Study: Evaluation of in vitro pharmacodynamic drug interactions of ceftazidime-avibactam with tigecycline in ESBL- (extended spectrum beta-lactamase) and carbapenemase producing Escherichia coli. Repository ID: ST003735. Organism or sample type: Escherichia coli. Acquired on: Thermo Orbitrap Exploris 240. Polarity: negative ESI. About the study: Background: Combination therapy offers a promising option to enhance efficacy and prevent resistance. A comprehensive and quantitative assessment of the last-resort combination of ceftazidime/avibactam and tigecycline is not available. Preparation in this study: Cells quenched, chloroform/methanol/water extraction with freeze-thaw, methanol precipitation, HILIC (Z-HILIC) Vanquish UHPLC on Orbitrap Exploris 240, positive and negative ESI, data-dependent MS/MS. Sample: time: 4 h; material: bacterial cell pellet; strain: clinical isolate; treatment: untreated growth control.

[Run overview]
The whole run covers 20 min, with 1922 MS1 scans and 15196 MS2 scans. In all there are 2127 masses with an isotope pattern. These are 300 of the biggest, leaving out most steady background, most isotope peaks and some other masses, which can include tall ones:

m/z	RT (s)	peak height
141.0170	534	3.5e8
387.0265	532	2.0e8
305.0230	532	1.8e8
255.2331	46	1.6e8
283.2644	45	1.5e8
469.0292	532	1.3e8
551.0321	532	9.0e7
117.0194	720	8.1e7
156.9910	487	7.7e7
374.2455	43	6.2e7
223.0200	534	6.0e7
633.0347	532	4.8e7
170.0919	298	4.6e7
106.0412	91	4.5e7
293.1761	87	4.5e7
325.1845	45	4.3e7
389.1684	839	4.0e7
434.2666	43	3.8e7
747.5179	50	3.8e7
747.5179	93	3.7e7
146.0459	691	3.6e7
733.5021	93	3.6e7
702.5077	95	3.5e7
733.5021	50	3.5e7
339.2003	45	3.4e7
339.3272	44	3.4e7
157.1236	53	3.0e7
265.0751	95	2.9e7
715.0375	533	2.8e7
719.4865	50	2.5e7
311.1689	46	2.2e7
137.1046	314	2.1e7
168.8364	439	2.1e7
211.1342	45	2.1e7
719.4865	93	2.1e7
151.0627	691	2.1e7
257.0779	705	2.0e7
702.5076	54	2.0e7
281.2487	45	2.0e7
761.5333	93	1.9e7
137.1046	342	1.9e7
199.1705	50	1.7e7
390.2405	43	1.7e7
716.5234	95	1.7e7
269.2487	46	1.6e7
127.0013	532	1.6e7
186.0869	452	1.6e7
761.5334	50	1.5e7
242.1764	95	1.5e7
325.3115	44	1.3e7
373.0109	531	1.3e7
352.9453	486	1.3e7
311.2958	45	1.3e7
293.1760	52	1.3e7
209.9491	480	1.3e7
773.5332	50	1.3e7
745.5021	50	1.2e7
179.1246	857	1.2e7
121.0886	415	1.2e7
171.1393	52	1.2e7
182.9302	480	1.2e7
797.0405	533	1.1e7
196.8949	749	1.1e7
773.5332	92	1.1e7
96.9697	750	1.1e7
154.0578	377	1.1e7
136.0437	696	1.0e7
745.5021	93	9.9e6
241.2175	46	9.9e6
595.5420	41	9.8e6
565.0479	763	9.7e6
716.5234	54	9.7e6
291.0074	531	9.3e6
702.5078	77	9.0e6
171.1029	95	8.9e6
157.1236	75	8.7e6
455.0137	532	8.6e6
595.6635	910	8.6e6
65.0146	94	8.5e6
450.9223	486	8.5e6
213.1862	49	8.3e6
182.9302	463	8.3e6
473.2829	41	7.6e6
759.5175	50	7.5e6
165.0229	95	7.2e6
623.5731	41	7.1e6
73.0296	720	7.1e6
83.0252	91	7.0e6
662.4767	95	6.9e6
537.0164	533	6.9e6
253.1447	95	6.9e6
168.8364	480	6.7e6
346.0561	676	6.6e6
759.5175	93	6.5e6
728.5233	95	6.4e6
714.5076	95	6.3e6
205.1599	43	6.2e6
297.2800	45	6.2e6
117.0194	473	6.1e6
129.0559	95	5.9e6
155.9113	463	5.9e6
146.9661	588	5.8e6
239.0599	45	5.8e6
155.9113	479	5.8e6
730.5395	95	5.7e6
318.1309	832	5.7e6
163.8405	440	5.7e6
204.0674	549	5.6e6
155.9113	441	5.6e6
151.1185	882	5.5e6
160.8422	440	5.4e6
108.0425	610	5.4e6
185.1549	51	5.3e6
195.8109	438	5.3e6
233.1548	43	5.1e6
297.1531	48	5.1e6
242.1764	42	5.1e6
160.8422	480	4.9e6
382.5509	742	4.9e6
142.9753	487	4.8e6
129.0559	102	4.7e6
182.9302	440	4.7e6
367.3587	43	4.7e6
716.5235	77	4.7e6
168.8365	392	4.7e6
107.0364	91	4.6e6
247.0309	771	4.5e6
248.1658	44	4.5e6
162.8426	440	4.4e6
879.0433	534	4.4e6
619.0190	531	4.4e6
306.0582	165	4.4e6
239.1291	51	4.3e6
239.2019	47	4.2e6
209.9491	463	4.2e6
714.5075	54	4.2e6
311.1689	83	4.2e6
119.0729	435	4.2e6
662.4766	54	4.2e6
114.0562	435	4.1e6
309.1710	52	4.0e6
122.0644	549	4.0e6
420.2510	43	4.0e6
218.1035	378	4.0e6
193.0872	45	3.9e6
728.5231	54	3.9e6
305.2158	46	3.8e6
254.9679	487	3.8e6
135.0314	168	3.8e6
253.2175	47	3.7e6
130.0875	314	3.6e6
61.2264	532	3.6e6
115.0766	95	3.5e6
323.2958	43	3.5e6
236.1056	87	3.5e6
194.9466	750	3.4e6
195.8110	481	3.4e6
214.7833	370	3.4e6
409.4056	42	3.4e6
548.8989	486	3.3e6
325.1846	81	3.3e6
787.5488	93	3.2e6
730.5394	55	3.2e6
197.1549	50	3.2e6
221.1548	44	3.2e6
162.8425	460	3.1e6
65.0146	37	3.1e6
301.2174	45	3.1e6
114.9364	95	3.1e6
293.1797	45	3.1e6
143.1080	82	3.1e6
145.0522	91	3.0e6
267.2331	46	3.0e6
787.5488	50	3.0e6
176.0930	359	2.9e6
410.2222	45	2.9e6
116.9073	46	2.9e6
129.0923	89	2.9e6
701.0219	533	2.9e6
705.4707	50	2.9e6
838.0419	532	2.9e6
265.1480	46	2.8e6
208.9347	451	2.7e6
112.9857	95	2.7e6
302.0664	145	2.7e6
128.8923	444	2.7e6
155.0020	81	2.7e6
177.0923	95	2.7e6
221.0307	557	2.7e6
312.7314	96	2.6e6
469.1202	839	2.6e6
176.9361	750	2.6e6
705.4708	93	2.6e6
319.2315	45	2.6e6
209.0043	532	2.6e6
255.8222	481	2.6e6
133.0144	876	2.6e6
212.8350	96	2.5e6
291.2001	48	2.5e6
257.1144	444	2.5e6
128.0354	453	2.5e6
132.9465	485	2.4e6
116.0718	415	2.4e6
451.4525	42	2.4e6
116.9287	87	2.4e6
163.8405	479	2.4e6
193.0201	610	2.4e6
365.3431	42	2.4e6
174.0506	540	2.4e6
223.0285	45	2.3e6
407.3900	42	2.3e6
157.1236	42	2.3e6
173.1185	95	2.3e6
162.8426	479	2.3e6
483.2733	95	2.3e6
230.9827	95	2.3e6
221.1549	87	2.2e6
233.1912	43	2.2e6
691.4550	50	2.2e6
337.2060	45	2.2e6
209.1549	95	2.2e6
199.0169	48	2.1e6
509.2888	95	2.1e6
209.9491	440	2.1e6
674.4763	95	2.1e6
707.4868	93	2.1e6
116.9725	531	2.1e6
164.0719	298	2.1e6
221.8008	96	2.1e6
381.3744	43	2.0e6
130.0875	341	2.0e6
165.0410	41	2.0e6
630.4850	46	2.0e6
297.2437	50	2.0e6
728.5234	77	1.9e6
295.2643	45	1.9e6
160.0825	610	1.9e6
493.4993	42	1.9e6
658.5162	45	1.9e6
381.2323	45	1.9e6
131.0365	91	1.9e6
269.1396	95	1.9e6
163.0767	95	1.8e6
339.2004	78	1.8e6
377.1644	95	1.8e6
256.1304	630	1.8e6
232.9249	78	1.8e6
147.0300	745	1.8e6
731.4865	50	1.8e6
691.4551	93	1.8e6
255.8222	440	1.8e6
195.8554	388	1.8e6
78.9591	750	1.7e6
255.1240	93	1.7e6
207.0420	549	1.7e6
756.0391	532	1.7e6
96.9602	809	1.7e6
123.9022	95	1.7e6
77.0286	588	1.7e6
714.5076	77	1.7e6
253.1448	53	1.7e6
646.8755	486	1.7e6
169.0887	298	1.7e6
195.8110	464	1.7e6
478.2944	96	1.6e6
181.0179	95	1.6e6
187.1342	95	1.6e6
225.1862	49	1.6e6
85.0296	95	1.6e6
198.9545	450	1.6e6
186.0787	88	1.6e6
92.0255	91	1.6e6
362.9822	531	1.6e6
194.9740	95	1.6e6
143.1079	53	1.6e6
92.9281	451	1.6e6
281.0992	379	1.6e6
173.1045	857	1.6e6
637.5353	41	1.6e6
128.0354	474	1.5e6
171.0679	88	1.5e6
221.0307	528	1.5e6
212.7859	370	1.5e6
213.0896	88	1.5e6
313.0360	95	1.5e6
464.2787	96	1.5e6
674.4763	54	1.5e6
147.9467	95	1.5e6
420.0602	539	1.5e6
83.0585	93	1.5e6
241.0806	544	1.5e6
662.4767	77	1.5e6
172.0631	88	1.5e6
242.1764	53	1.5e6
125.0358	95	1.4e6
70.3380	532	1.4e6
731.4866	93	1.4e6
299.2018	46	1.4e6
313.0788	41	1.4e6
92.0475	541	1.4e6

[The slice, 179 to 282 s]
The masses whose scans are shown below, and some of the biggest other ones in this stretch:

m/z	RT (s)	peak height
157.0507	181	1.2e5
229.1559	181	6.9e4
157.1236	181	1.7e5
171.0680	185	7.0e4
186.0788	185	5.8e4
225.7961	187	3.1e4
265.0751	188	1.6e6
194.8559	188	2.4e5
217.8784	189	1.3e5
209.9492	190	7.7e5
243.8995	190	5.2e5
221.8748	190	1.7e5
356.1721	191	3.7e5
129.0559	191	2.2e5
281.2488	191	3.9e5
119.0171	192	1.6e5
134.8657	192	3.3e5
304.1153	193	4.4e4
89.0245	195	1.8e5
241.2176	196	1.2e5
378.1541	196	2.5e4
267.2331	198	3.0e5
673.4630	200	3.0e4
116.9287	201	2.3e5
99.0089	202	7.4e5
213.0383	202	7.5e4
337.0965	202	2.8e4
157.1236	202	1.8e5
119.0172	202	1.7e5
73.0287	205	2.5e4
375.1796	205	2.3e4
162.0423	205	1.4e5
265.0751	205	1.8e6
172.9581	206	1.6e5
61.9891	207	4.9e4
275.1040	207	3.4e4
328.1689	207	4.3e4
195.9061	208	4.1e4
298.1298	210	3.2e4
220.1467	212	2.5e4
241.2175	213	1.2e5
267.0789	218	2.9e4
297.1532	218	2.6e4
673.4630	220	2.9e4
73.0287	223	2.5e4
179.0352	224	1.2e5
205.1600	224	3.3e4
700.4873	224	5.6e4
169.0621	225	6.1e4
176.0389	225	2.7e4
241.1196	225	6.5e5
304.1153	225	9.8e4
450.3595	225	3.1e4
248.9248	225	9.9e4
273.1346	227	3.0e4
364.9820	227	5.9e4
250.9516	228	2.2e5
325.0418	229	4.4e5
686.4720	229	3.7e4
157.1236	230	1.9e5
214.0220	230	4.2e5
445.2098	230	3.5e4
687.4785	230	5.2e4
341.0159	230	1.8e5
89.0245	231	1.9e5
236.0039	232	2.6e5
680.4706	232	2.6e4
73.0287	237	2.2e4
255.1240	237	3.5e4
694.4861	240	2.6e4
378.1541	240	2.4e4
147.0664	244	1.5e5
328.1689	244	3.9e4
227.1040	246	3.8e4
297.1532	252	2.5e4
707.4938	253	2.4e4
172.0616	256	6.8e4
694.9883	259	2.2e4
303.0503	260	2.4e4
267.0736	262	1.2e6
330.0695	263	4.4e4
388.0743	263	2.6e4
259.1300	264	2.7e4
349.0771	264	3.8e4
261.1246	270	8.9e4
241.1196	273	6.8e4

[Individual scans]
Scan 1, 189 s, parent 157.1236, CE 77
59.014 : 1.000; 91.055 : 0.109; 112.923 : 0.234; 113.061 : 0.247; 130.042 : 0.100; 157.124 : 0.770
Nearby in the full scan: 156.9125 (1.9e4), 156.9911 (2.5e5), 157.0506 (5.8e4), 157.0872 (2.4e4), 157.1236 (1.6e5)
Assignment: Ion C9H17O2-, likely [M-H]- of C9H18O2; structure open. (p = 0.97).
Peak assignments:
  157.124 = precursor
  113.061 = C6H9O2- (C3H8 lost)
  91.055 = C7H7-
  59.014 = C2H3O2- (C7H14 lost)

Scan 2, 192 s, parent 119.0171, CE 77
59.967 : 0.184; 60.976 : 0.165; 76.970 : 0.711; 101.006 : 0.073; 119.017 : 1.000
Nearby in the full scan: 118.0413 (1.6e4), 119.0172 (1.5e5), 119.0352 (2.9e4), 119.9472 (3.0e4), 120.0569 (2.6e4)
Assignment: Ion formula probably C4H7O2S-. (p = 0.51). Likely class: Sulfonyls.
Peak assignments:
  119.017 = precursor
  101.006 = C4H5OS- (H2O lost)
  76.970 = CHO2S- (C3H6 lost)
  60.976 = CHOS- (C3H6O lost)

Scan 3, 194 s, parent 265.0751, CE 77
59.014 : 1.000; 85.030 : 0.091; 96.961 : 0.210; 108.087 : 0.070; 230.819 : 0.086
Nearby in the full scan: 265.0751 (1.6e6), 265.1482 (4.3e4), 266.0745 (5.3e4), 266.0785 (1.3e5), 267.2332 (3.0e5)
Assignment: Ion C10H17O6S-, likely [M-H]- of C10H18O6S; structure open. This scan alone may not settle the call. (p = 0.74).
Peak assignments:
  96.961 = HO4S-
  85.030 = C4H5O2-
  59.014 = C2H3O2-

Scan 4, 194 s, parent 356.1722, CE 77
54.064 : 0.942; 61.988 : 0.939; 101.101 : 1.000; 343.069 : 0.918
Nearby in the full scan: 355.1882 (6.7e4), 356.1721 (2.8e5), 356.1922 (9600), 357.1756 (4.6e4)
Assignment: Ion formula probably C17H26NO7-. This scan alone may not settle the call. Some main peaks are unassigned, so the spectrum may be mixed.

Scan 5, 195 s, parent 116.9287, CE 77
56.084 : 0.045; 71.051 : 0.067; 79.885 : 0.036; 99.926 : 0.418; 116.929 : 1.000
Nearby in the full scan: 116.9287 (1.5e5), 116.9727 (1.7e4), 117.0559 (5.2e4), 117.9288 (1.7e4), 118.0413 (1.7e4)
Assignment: Likely inorganic or metal-containing ion. (p = 0.65)

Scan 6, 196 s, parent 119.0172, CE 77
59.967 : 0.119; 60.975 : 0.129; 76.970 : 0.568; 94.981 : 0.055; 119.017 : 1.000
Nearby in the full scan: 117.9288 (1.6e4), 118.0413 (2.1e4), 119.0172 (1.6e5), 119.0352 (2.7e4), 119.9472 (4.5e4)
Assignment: Ion formula probably C4H7O2S-. (p = 0.51). Likely class: Sulfonyls.
Peak assignments:
  119.017 = precursor
  76.970 = CHO2S- (C3H6 lost)
  60.975 = CHOS- (C3H6O lost)

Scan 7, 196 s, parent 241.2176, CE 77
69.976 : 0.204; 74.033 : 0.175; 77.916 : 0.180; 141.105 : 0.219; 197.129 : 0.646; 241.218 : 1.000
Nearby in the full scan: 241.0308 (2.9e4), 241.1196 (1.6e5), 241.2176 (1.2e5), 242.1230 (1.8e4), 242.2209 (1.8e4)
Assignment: Composition C15H29O2-; not identified further. Some main peaks are unassigned, so the spectrum may be mixed. The spectrum may be mixed.

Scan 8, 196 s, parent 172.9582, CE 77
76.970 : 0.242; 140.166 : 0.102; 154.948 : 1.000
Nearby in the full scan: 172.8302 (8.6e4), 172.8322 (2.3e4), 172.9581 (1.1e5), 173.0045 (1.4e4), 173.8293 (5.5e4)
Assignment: Ion formula probably C2H5O5S2-. This scan alone may not settle the call. (p = 0.78) The spectrum may be mixed.
Peak assignments:
  154.948 = C2H3O4S2- (H2O lost)
  76.970 = CHO2S- (CH4O3S lost)

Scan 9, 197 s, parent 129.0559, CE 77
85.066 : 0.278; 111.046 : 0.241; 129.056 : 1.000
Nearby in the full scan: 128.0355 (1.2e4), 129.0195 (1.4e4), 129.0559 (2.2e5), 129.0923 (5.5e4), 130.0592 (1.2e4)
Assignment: Ion C6H9O3-, likely [M-H]- of C6H10O3; structure open. (p = 0.94).
Peak assignments:
  129.056 = precursor
  111.046 = C6H7O2- (H2O lost)
  85.066 = C5H9O- (CO2 lost)

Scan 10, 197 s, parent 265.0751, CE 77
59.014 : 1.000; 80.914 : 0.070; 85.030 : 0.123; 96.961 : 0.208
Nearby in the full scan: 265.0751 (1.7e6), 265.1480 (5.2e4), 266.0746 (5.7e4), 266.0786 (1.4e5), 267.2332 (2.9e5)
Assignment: Composition C10H17O6S-; not identified further. This scan alone may not settle the call. (p = 0.90).
Peak assignments:
  96.961 = HO4S-
  85.030 = C4H5O2-
  59.014 = C2H3O2-

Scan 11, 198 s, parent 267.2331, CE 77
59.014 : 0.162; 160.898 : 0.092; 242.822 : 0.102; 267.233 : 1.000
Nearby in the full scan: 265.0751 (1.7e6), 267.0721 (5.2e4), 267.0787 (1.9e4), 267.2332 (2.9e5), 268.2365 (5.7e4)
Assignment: Ion formula probably C17H31O2-.

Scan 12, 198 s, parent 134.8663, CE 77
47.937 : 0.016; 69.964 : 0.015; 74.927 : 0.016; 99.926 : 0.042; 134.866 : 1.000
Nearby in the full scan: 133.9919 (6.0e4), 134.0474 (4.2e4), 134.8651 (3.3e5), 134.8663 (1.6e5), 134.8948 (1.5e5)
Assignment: Likely inorganic or metal-containing ion. (p = 0.65) The spectrum may be mixed.

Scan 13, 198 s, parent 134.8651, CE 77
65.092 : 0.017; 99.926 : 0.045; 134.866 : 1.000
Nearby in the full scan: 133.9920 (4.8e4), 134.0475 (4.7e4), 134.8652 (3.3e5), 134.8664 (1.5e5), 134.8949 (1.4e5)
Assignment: Likely inorganic or metal-containing ion. This scan alone may not settle the call. (p = 0.78)

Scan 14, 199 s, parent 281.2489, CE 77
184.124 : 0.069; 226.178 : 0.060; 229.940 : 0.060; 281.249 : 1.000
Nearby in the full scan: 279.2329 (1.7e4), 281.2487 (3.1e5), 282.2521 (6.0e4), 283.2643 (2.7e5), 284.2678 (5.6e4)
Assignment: Composition C18H33O2-; not identified further.

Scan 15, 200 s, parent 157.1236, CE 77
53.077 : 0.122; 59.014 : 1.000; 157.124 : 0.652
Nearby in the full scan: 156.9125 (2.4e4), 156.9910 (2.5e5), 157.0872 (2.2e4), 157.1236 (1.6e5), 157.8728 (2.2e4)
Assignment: Ion C9H17O2-, likely [M-H]- of C9H18O2; structure open. This scan alone may not settle the call. (p = 0.84) The spectrum may be mixed.
Candidates for C9H18O2 [M-H]-, with the chance of each:
  Heptyl acetate, CCCCCCCOC(C)=O (0.27)
  something else (0.73)
Peak assignments:
  157.124 = precursor
  59.014 = C2H3O2- (C7H14 lost)

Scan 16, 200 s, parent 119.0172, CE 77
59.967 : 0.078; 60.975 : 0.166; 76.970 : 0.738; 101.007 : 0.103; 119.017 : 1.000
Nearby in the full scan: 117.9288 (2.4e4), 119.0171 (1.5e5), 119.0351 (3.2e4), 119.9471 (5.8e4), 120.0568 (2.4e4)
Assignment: Ion formula probably C4H7O2S-. (p = 0.51).
Peak assignments:
  119.017 = precursor
  101.007 = C4H5OS- (H2O lost)
  76.970 = CHO2S- (C3H6 lost)
  60.975 = CHOS- (C3H6O lost)

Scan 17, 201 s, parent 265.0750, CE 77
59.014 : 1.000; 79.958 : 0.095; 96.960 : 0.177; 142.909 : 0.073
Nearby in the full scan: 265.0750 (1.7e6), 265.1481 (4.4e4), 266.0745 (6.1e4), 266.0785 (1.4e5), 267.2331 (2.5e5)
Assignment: Ion C10H17O6S-, likely [M-H]- of C10H18O6S; structure open. This scan alone may not settle the call. (p = 0.79).
Peak assignments:
  96.960 = HO4S-
  59.014 = C2H3O2-

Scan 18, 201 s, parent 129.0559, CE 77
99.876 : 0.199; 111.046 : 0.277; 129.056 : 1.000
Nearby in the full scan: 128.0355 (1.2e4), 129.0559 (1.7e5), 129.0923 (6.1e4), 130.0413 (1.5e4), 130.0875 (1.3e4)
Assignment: Composition C6H9O3-; not identified further. This scan alone may not settle the call. (p = 0.97).
Candidates for C6H10O3 [M-H]-, with the chance of each:
  6-Oxohexanoic acid, O=CCCCCC(=O)O (0.28)
  3-Oxohexanoic acid, CCCC(=O)CC(=O)O (0.10)
  2-methyl-3-oxopentanoic acid, CCC(=O)C(C)C(=O)O (0.10)
  something else (0.52)
Peak assignments:
  129.056 = precursor
  111.046 = C6H7O2- (H2O lost)

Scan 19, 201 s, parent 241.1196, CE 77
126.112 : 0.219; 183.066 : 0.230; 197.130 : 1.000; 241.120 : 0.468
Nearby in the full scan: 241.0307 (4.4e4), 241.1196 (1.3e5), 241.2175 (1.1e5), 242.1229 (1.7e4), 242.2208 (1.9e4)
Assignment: Ion C11H17N2O4-, likely [M-H]- of C11H18N2O4; structure open. (p = 0.77) Likely class: Carboxylic acids and derivatives. The spectrum may be mixed.
Candidates for C11H18N2O4 [M-H]-, with the chance of each:
  Pyroglutamylleucine, CC(C)CC(NC(=O)C1CCC(=O)N1)C(=O)O (0.14)
  PyroglutamylIsoleucine, CCC(C)C(NC(=O)C1CCC(=O)N1)C(=O)O (0.04)
  CC(C)CC1NC(=O)C(CCC(=O)O)NC1=O (0.04)
  something else (0.78)
Peak assignments:
  241.120 = precursor
  197.130 = C10H17N2O2- (CO2 lost)
  183.066 = C9H11O4- (C2H6N2 lost)

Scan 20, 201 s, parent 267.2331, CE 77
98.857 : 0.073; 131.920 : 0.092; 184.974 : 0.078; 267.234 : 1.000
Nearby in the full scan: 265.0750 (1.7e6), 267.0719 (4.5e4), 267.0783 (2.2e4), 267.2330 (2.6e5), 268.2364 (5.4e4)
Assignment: Ion formula probably C17H31O2-.

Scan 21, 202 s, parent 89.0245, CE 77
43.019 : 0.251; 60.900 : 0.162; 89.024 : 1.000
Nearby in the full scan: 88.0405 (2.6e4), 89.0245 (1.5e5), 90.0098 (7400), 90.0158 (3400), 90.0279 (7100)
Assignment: Composition C3H5O3-; not identified further. This scan alone may not settle the call. (p = 0.98).
Peak assignments:
  89.024 = precursor
  43.019 = C2H3O- (CH2O2 lost)

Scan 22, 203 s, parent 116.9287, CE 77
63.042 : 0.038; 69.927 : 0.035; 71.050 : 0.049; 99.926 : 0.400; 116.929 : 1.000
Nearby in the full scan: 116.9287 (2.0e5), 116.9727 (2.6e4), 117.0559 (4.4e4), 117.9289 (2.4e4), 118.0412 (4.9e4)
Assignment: Likely inorganic or metal-containing ion. (p = 0.65)

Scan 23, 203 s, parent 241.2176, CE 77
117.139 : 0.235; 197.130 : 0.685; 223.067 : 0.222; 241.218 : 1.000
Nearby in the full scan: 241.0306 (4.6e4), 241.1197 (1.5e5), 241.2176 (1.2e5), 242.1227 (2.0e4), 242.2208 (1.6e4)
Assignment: Composition C15H29O2-; not identified further. The spectrum may be mixed.

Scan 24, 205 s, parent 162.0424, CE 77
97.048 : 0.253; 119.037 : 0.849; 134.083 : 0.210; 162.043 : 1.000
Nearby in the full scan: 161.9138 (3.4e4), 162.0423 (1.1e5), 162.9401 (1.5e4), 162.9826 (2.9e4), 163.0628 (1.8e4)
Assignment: Ion C6H4N5O-, likely [M-H]- of C6H5N5O; structure open. (p = 0.98).
Candidates for C6H5N5O [M-H]-, with the chance of each:
  Pterin, Nc1nc(O)c2nccnc2n1 (0.48)
  6-imino-1-methylpurin-2-one, CN1C(=N)C2=NC=NC2=NC1=O (0.07)
  something else (0.45)
Peak assignments:
  162.043 = precursor
  119.037 = C5H3N4- (HNCO lost)

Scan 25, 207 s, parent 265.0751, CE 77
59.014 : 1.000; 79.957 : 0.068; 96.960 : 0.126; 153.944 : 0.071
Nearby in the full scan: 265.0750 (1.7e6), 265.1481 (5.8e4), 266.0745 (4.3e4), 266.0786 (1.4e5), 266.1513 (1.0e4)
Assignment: Ion C10H17O6S-, likely [M-H]- of C10H18O6S; structure open. This scan alone may not settle the call. (p = 0.73).
Peak assignments:
  96.960 = HO4S-
  59.014 = C2H3O2-

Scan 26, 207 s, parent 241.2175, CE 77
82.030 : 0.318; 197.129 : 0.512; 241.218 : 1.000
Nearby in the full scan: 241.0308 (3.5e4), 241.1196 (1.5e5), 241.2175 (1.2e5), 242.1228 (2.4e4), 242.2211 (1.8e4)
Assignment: Composition C15H29O2-; not identified further. This scan alone may not settle the call. The spectrum may be mixed.

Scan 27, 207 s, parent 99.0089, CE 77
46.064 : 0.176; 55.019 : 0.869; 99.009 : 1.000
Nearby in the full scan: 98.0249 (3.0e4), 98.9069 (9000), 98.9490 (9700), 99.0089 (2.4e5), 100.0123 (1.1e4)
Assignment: Ion C4H3O3-, likely [M-H]- of C4H4O3; structure open. This scan alone may not settle the call. (p = 0.91).
Candidates for C4H4O3 [M-H]-, with the chance of each:
  Succinic anhydride, O=C1CCC(=O)O1 (0.31)
  something else (0.69)
Peak assignments:
  99.009 = precursor
  55.019 = C3H3O- (CO2 lost)

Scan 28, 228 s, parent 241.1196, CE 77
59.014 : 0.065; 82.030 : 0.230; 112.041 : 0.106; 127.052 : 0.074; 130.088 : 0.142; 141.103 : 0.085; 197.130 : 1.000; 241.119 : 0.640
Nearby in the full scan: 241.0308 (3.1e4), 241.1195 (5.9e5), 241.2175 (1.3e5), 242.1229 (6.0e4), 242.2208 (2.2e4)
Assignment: Ion C11H17N2O4-, likely [M-H]- of C11H18N2O4; structure open. (p = 1.00). Likely class: Carboxylic acids and derivatives.
Candidates for C11H18N2O4 [M-H]-, with the chance of each:
  Pyroglutamylleucine, CC(C)CC(NC(=O)C1CCC(=O)N1)C(=O)O (0.41)
  PyroglutamylIsoleucine, CCC(C)C(NC(=O)C1CCC(=O)N1)C(=O)O (0.28)
  2-[(5-oxopyrrolidine-2-carbonyl)amino]hexanoic acid, CCCCC(NC(=O)C1CCC(=O)N1)C(=O)O (0.05)
  something else (0.26)
Peak assignments:
  241.119 = precursor
  197.130 = C10H17N2O2- (CO2 lost)
  141.103 = C7H13N2O-
  130.088 = C6H12NO2-
  127.052 = C5H7N2O2-
  112.041 = C5H6NO2-
  82.030 = C4H4NO-
  59.014 = C2H3O2-

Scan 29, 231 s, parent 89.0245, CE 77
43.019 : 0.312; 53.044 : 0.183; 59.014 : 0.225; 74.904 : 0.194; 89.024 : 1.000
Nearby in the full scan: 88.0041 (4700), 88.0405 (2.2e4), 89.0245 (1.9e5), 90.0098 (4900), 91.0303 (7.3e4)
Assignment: Composition C3H5O3-; not identified further. (p = 1.00).
Peak assignments:
  89.024 = precursor
  59.014 = C2H3O2- (CH2O lost)
  43.019 = C2H3O- (CH2O2 lost)

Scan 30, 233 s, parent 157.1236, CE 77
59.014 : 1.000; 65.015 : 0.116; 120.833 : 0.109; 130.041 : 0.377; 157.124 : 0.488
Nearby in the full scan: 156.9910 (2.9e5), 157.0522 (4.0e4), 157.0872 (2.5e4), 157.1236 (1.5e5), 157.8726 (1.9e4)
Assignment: Ion C9H17O2-, likely [M-H]- of C9H18O2; structure open. (p = 0.99).
Candidates for C9H18O2 [M-H]-, with the chance of each:
  3,5,5-trimethyl-hexanoic acid, CC(CC(=O)O)CC(C)(C)C (0.10)
  something else (0.90)
Peak assignments:
  157.124 = precursor
  59.014 = C2H3O2- (C7H14 lost)

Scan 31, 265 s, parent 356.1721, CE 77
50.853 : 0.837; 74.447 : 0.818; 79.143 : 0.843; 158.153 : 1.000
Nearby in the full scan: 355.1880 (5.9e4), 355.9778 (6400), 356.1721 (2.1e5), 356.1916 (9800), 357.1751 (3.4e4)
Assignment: Ion formula probably C17H26NO7-. This scan alone may not settle the call. Some main peaks are unassigned, so the spectrum may be mixed.

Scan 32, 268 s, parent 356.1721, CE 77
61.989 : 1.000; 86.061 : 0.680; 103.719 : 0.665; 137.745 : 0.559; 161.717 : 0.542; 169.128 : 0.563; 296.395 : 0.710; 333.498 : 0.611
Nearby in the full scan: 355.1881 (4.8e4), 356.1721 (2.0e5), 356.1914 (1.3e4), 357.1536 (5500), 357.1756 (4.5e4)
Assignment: Ion formula probably C17H26NO7-. This scan alone may not settle the call. Some main peaks are unassigned, so the spectrum may be mixed.

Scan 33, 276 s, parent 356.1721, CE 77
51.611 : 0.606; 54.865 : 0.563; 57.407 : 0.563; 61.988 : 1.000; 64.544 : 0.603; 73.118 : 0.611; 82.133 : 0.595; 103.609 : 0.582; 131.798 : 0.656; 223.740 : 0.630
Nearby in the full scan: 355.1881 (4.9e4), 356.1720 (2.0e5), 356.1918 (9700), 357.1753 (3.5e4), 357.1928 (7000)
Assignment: Ion formula probably C17H26NO7-. This scan alone may not settle the call. Some main peaks are unassigned, so the spectrum may be mixed.

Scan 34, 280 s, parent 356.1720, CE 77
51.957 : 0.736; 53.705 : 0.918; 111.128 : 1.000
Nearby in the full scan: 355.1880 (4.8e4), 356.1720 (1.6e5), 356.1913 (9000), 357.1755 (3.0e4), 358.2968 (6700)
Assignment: Ion formula probably C17H26NO7-. This scan alone may not settle the call. Some main peaks are unassigned, so the spectrum may be mixed.

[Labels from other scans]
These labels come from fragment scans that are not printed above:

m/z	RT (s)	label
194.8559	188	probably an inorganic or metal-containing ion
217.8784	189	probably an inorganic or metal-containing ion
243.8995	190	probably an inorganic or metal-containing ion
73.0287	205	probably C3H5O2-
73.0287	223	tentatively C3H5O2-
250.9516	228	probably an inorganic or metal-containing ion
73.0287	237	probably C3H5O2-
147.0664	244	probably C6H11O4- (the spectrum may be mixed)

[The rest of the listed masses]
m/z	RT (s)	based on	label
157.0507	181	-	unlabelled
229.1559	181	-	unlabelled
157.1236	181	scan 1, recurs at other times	probably C9H18O2 [M-H]- (perhaps background, or a peak's tail)
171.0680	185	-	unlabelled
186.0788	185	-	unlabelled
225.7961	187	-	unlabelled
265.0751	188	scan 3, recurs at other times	probably C10H18O6S [M-H]- (perhaps background, or a peak's tail)
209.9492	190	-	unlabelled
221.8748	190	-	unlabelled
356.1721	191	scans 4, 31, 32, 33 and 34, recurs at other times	tentatively C17H26NO7- (the spectrum may be mixed) (perhaps background, or a peak's tail)
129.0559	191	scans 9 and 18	probably C6H10O3 [M-H]-
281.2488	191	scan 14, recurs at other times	probably C18H33O2- (perhaps background, or a peak's tail)
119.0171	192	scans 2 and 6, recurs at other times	tentatively C4H7O2S- (perhaps background, or a peak's tail)
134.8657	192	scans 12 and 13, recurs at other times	probably an inorganic or metal-containing ion (perhaps background, or a peak's tail)
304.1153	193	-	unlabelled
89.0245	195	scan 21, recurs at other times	probably C3H5O3- (perhaps background, or a peak's tail)
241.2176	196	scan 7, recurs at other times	probably C15H29O2- (the spectrum may be mixed) (perhaps background, or a peak's tail)
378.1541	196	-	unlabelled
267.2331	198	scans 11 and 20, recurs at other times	tentatively C17H31O2- (perhaps background, or a peak's tail)
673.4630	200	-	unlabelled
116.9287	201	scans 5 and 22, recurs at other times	probably an inorganic or metal-containing ion (perhaps background, or a peak's tail)
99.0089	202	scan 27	probably C4H4O3 [M-H]-
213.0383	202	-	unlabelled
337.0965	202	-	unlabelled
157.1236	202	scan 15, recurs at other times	probably C9H18O2 [M-H]- (the spectrum may be mixed) (perhaps background, or a peak's tail)
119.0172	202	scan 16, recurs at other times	tentatively C4H7O2S- (perhaps background, or a peak's tail)
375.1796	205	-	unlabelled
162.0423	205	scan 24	probably C6H5N5O [M-H]-
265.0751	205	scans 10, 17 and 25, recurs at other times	probably C10H18O6S [M-H]- (perhaps background, or a peak's tail)
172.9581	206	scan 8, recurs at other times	tentatively C2H5O5S2- (the spectrum may be mixed) (perhaps background, or a peak's tail)
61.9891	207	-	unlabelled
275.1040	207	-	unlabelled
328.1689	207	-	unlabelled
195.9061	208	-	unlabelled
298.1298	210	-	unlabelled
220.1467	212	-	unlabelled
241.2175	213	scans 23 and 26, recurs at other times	probably C15H29O2- (the spectrum may be mixed) (perhaps background, or a peak's tail)
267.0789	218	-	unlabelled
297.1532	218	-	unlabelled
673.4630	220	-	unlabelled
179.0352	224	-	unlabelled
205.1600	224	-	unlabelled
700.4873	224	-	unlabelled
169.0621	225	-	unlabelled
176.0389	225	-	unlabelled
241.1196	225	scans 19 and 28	probably C11H18N2O4 [M-H]- (the spectrum may be mixed)
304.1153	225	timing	probably [M+NO3]- of the molecule that gives 241.1196 (C11H18N2O4)
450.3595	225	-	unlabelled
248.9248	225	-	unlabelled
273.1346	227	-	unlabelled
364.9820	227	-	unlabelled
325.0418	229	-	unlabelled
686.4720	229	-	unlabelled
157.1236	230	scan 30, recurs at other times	probably C9H18O2 [M-H]- (perhaps background, or a peak's tail)
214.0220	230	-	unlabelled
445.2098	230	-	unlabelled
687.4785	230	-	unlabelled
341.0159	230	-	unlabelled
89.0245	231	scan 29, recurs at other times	C3H5O3- (perhaps background, or a peak's tail)
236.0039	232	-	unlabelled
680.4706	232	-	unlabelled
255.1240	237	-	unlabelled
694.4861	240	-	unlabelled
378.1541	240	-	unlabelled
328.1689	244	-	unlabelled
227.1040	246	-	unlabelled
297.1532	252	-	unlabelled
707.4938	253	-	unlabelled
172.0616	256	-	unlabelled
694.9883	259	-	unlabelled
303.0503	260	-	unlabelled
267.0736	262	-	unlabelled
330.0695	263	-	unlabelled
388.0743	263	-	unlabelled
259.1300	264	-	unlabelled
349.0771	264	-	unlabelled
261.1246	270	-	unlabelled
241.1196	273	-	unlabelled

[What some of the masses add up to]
- At 225 s, 2 masses probably come from one molecule, C11H18N2O4: 241.1196 [M-H]- and 304.1153 [M+NO3]-.